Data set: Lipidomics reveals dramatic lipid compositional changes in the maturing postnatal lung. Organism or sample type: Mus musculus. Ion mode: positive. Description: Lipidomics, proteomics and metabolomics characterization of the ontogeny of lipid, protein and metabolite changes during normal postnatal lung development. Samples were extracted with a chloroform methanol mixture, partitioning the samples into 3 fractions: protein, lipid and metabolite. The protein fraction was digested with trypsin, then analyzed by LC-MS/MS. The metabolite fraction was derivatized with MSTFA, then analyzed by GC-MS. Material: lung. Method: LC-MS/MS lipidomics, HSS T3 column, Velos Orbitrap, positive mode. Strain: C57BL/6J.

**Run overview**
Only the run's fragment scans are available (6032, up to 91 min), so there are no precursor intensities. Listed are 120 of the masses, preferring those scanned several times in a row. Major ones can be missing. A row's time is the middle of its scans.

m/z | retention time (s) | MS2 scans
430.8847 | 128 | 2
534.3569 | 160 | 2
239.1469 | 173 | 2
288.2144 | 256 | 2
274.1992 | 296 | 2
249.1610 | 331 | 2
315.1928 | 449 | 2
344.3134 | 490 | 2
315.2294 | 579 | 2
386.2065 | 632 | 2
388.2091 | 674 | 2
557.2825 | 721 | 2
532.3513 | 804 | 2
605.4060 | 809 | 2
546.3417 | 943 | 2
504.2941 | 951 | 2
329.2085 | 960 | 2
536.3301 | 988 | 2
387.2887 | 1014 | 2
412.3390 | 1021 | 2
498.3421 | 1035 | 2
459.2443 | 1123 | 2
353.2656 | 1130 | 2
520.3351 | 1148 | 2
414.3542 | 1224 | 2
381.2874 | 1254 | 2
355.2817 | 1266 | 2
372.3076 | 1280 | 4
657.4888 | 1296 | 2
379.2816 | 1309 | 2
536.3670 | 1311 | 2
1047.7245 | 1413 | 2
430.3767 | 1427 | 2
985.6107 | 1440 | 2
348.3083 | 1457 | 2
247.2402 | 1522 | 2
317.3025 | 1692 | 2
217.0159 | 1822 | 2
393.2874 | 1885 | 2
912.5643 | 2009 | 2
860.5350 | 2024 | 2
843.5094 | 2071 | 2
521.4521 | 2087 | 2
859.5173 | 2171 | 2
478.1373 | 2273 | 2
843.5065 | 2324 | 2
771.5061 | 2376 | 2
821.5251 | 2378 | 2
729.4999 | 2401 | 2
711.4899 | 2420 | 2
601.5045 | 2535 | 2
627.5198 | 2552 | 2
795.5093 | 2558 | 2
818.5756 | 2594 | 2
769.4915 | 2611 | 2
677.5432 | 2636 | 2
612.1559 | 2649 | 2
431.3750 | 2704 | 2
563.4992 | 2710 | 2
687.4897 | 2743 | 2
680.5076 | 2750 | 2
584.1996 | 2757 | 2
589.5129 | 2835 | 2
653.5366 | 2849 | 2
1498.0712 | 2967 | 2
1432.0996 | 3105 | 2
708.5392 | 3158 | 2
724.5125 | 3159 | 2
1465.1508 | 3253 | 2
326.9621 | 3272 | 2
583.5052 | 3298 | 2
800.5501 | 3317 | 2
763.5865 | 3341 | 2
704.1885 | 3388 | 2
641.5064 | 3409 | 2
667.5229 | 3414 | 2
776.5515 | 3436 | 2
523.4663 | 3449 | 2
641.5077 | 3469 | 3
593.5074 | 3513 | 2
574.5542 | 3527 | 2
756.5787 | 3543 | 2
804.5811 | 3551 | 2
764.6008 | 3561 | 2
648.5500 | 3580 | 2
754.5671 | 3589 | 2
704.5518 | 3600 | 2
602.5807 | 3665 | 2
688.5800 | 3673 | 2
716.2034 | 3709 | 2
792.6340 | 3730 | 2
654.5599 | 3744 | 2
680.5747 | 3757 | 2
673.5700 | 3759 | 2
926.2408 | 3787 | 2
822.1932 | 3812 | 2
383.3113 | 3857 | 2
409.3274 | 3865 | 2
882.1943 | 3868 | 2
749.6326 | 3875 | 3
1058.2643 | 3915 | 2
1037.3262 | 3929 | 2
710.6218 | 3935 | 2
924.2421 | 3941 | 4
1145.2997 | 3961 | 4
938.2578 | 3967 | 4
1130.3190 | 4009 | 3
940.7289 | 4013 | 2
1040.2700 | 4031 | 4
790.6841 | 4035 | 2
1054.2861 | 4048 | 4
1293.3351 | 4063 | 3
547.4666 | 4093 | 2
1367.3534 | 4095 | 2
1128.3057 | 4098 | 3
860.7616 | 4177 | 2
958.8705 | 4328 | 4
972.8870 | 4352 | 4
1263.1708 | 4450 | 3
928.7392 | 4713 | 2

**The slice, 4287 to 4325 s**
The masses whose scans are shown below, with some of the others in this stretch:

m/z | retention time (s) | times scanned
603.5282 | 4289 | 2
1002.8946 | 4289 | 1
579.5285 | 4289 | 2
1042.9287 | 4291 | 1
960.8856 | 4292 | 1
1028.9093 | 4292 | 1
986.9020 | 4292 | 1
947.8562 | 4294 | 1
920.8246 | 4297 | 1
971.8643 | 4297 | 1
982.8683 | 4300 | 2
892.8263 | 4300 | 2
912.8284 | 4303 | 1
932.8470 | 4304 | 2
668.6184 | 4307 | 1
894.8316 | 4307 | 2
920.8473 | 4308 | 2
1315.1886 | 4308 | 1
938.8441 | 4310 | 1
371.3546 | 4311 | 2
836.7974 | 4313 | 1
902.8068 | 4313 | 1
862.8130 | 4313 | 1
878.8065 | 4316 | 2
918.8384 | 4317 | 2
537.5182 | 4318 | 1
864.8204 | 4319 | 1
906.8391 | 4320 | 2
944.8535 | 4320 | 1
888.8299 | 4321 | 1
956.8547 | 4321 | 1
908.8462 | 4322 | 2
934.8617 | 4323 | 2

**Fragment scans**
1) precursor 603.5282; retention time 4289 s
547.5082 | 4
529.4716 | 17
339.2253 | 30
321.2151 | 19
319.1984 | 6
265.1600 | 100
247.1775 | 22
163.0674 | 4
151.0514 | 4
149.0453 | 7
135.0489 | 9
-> Composition C39H71O4+; not identified further. This scan alone may not settle the call.

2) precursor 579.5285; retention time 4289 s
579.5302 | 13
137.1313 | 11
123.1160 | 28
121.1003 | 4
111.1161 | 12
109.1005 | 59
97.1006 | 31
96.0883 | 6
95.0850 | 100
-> Ion formula probably C37H71O4+.
Peak formulas, by exact mass: 579.5302 precursor | 137.1313 C10H17+ | 123.1160 C9H15+ | 121.1003 C9H13+ | 111.1161 C8H15+ | 109.1005 C8H13+ | 97.1006 C7H13+ | 95.0850 C7H11+

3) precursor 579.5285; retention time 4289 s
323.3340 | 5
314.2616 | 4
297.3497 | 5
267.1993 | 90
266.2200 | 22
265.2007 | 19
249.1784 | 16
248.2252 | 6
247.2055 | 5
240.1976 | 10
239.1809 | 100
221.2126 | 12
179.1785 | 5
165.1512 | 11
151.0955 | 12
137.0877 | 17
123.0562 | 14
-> Composition C37H71O4+; not identified further. This scan alone may not settle the call.

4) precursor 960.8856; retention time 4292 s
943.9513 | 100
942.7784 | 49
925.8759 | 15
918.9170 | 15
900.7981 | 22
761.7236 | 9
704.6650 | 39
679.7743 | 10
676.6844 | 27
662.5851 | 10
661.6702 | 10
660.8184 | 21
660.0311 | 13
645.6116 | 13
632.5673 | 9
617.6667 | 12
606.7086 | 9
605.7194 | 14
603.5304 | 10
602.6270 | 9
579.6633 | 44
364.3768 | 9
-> Ion formula probably C61H118NO6+.

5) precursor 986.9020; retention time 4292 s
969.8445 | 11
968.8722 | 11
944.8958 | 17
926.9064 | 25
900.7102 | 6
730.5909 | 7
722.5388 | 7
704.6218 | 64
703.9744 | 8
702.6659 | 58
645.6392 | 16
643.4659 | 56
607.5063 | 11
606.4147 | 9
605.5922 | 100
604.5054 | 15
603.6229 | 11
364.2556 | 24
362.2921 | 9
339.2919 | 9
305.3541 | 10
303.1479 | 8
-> Ion formula probably C63H120NO6+.

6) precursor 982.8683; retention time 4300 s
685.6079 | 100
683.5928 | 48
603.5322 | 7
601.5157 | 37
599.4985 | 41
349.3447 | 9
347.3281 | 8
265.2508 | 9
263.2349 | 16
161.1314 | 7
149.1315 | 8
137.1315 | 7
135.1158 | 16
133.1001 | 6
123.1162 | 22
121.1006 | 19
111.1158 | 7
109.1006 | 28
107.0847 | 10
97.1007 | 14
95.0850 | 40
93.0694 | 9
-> [M+NH4]+ of TG 60:5, C63H112O6 (rule-based lipid annotation).
Peak formulas, by exact mass: 685.6079 C45H81O4+ | 683.5928 C45H79O4+ | 603.5322 C39H71O4+ | 601.5157 C39H69O4+ | 599.4985 C39H67O4+ | 349.3447 C24H45O+ | 347.3281 C24H43O+ | 265.2508 C18H33O+ | 263.2349 C18H31O+ | 161.1314 C12H17+ | 149.1315 C11H17+ | 137.1315 C10H17+ | 135.1158 C10H15+ | 133.1001 C10H13+ | 123.1162 C9H15+ | 121.1006 C9H13+ | 111.1158 C8H15+ | 109.1006 C8H13+ | 107.0847 C8H11+ | 97.1007 C7H13+ | 95.0850 C7H11+ | 93.0694 C7H9+

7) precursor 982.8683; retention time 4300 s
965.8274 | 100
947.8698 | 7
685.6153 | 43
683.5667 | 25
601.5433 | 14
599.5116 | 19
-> Ion formula probably C63H116NO6+.

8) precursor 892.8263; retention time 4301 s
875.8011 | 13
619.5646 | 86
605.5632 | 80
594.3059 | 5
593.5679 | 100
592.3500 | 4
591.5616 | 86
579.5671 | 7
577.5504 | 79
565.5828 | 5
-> Composition C56H110NO6+; not identified further. This scan alone may not settle the call.

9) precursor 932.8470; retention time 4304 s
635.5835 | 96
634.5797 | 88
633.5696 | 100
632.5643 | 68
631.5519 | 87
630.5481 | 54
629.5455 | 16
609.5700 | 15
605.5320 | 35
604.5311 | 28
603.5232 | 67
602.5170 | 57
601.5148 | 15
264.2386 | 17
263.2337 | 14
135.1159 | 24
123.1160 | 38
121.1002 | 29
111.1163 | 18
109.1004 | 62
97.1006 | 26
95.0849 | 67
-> Ion formula probably C59H112NO6+. What was isolated is the M+2 isotope of that ion.

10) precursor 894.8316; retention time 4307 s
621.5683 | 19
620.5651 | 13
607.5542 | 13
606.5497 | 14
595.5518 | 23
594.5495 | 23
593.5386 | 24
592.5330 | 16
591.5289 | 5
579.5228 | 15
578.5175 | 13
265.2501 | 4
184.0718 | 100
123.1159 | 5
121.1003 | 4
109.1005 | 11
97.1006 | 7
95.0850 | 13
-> Fragments with one fitting formula: 109.1005 C8H13+, 97.1006 C7H13+, 95.0850 C7H11+.

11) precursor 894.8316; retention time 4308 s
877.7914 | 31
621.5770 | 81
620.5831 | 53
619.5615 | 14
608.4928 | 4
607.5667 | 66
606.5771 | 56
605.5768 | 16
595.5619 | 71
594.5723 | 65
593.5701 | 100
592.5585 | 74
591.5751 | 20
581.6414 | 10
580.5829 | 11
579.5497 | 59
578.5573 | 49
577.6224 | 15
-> Ion formula probably C56H110NO6+. What was isolated is the M+2 isotope of that ion.

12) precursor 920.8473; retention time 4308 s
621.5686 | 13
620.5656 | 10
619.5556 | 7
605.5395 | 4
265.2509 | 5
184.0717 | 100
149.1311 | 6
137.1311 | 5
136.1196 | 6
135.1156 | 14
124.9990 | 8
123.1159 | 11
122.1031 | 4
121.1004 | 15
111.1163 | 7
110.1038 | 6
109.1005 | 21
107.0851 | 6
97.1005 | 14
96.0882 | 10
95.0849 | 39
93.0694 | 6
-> Fragments with one fitting formula: 149.1311 C11H17+, 137.1311 C10H17+, 135.1156 C10H15+, 123.1159 C9H15+, 121.1004 C9H13+, 111.1163 C8H15+, 109.1005 C8H13+, 107.0851 C8H11+, 97.1005 C7H13+, 95.0849 C7H11+, 93.0694 C7H9+.

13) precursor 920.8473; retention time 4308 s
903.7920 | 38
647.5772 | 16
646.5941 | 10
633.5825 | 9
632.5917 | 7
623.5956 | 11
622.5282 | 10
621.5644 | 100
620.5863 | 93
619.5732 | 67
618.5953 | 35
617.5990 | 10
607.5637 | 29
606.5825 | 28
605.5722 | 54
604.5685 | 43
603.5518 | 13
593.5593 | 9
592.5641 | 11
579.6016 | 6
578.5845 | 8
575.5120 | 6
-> Ion formula probably C58H112NO6+. What was isolated is the M+2 isotope of that ion.

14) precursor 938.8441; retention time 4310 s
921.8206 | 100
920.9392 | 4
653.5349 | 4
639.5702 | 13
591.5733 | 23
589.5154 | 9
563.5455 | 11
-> Ion formula probably C61H112NO5+. (p = 0.54).
Peak formulas, by exact mass: 921.8206 C61H109O5+ (NH3 lost) | 589.5154 C38H69O4+

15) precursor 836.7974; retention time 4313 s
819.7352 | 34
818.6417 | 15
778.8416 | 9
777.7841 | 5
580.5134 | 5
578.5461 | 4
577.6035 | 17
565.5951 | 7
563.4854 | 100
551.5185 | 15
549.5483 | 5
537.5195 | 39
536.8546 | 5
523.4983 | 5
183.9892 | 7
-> Ion formula probably C53H106NO5+. Some main peaks are unassigned, so the spectrum may be mixed.

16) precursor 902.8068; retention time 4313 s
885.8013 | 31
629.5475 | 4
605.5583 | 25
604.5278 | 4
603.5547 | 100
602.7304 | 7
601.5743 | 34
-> Ion formula probably C57H108NO6+. (p = 0.66).
Peak formulas, by exact mass: 629.5475 C41H73O4+ | 604.5278 C38H70NO4+ | 603.5547 C39H73NO3+• | 601.5743 C37H77O5+

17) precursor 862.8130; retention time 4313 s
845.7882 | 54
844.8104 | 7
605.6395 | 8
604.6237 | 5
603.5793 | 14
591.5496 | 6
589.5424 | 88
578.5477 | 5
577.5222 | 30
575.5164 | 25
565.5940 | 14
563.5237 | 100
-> Composition C55H108NO5+; not identified further.

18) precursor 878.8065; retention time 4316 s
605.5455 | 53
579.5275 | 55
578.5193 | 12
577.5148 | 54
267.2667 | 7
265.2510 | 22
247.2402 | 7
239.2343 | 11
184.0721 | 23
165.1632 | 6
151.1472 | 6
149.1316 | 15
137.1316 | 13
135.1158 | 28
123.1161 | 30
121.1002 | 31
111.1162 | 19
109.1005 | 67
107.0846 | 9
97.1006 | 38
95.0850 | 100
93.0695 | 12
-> triacylglycerol; TG 52:1; C55H104O6; [M+NH4]+.
Peak formulas, by exact mass: 605.5455 C39H73O4+ | 577.5148 C37H69O4+ | 267.2667 C18H35O+ | 265.2510 C18H33O+ | 247.2402 C18H31+ | 165.1632 C12H21+ | 151.1472 C11H19+ | 149.1316 C11H17+ | 137.1316 C10H17+ | 135.1158 C10H15+ | 123.1161 C9H15+ | 121.1002 C9H13+ | 111.1162 C8H15+ | 109.1005 C8H13+ | 107.0846 C8H11+ | 97.1006 C7H13+ | 95.0850 C7H11+ | 93.0695 C7H9+

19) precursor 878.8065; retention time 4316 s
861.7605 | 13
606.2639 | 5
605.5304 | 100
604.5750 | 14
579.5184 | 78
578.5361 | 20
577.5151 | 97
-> Composition C55H108NO6+; not identified further. This scan alone may not settle the call. (p = 0.95).
Peak formulas, by exact mass: 577.5151 C37H69O4+

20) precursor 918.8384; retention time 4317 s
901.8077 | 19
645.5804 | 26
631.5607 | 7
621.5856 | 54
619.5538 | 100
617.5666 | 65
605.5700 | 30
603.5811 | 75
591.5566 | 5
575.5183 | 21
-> Ion formula probably C58H112NO6+.

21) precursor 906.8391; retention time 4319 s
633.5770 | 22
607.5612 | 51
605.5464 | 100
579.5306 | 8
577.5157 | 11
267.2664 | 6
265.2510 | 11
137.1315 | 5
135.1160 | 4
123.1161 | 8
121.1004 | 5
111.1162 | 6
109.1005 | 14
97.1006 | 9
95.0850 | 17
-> [M+NH4]+ of TG 54:1, C57H108O6 (rule-based lipid annotation). Only the total of carbons and double bonds is known.
Peak formulas, by exact mass: 633.5770 C41H77O4+ | 607.5612 C39H75O4+ | 605.5464 C39H73O4+ | 579.5306 C37H71O4+ | 577.5157 C37H69O4+ | 267.2664 C18H35O+ | 265.2510 C18H33O+ | 137.1315 C10H17+ | 135.1160 C10H15+ | 123.1161 C9H15+ | 121.1004 C9H13+ | 111.1162 C8H15+ | 109.1005 C8H13+ | 97.1006 C7H13+ | 95.0850 C7H11+

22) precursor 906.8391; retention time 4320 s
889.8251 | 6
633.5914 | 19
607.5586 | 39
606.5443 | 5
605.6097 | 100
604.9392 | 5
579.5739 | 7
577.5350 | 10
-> Composition C57H112NO6+; not identified further. This scan alone may not settle the call.

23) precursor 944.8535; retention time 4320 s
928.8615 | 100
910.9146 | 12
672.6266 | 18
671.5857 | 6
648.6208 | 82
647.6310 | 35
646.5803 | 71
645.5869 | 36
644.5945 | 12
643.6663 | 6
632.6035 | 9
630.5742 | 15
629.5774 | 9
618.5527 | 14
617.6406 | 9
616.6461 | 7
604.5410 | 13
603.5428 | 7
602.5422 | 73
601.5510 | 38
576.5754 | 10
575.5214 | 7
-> Ion formula probably C60H114NO6+.

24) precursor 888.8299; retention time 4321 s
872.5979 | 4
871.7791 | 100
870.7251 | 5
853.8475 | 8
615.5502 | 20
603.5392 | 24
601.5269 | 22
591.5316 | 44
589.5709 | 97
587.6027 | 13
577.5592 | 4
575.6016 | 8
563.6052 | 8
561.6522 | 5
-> Composition C57H110NO5+; not identified further. Another ion of the same compound would help confirm this.

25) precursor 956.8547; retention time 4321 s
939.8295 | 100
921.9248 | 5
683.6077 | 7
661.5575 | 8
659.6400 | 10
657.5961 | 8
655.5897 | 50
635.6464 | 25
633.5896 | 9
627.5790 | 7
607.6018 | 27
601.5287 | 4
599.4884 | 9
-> Composition C61H114NO6+; not identified further. (p = 0.97). Class: Glycerolipids.
Peak formulas, by exact mass: 939.8295 C61H111O6+ (NH3 lost) | 635.6464 C46H83+ | 607.6018 C43H77N+•

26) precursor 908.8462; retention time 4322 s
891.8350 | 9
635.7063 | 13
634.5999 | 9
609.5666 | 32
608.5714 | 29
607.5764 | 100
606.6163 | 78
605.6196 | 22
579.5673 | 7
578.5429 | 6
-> Composition C57H112NO6+; not identified further. (p = 0.91) Class: Glycerolipids. What was isolated is the M+2 isotope of that ion.

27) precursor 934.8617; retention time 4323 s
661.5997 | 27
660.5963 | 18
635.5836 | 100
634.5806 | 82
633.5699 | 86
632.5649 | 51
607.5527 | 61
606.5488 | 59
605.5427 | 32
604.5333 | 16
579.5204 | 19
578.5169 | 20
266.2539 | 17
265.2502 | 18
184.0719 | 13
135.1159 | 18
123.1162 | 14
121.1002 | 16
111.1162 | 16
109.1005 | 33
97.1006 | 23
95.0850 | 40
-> Fragments with one fitting formula: 135.1159 C10H15+, 123.1162 C9H15+, 121.1002 C9H13+, 111.1162 C8H15+, 109.1005 C8H13+, 97.1006 C7H13+, 95.0850 C7H11+.

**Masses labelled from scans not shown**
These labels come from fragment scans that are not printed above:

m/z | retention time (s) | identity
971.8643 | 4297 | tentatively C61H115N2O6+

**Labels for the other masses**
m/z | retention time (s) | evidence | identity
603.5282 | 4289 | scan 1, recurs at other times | probably C39H71O4+ (perhaps background, or a peak's tail)
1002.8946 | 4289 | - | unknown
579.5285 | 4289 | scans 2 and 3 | tentatively C37H71O4+
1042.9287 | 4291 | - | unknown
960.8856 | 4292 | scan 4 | tentatively C61H118NO6+
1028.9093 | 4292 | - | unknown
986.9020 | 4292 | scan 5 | tentatively C63H120NO6+
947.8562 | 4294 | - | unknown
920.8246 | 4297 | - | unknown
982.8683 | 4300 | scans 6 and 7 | TG 60:5, C63H112O6 [M+NH4]+
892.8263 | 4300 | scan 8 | probably C56H110NO6+
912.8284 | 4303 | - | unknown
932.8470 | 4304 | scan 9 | perhaps an isotope peak of C59H112NO6+
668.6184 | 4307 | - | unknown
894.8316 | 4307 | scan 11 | perhaps an isotope peak of C56H110NO6+
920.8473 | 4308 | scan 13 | perhaps an isotope peak of C58H112NO6+
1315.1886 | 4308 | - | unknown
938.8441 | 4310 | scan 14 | tentatively C61H112NO5+
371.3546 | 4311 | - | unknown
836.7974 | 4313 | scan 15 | tentatively C53H106NO5+ (the spectrum may be mixed)
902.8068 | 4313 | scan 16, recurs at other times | tentatively C57H108NO6+ (perhaps background, or a peak's tail)
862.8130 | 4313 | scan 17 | probably C55H108NO5+
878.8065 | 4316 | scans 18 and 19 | TG 52:1, C55H104O6 [M+NH4]+
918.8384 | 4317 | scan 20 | tentatively C58H112NO6+
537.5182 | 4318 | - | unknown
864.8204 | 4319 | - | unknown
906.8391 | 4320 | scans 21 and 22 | TG 54:1, C57H108O6 [M+NH4]+
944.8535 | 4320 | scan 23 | tentatively C60H114NO6+
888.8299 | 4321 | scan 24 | probably C57H110NO5+
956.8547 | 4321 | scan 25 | C61H114NO6+
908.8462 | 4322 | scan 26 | perhaps an isotope peak of C57H112NO6+
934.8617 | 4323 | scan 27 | unknown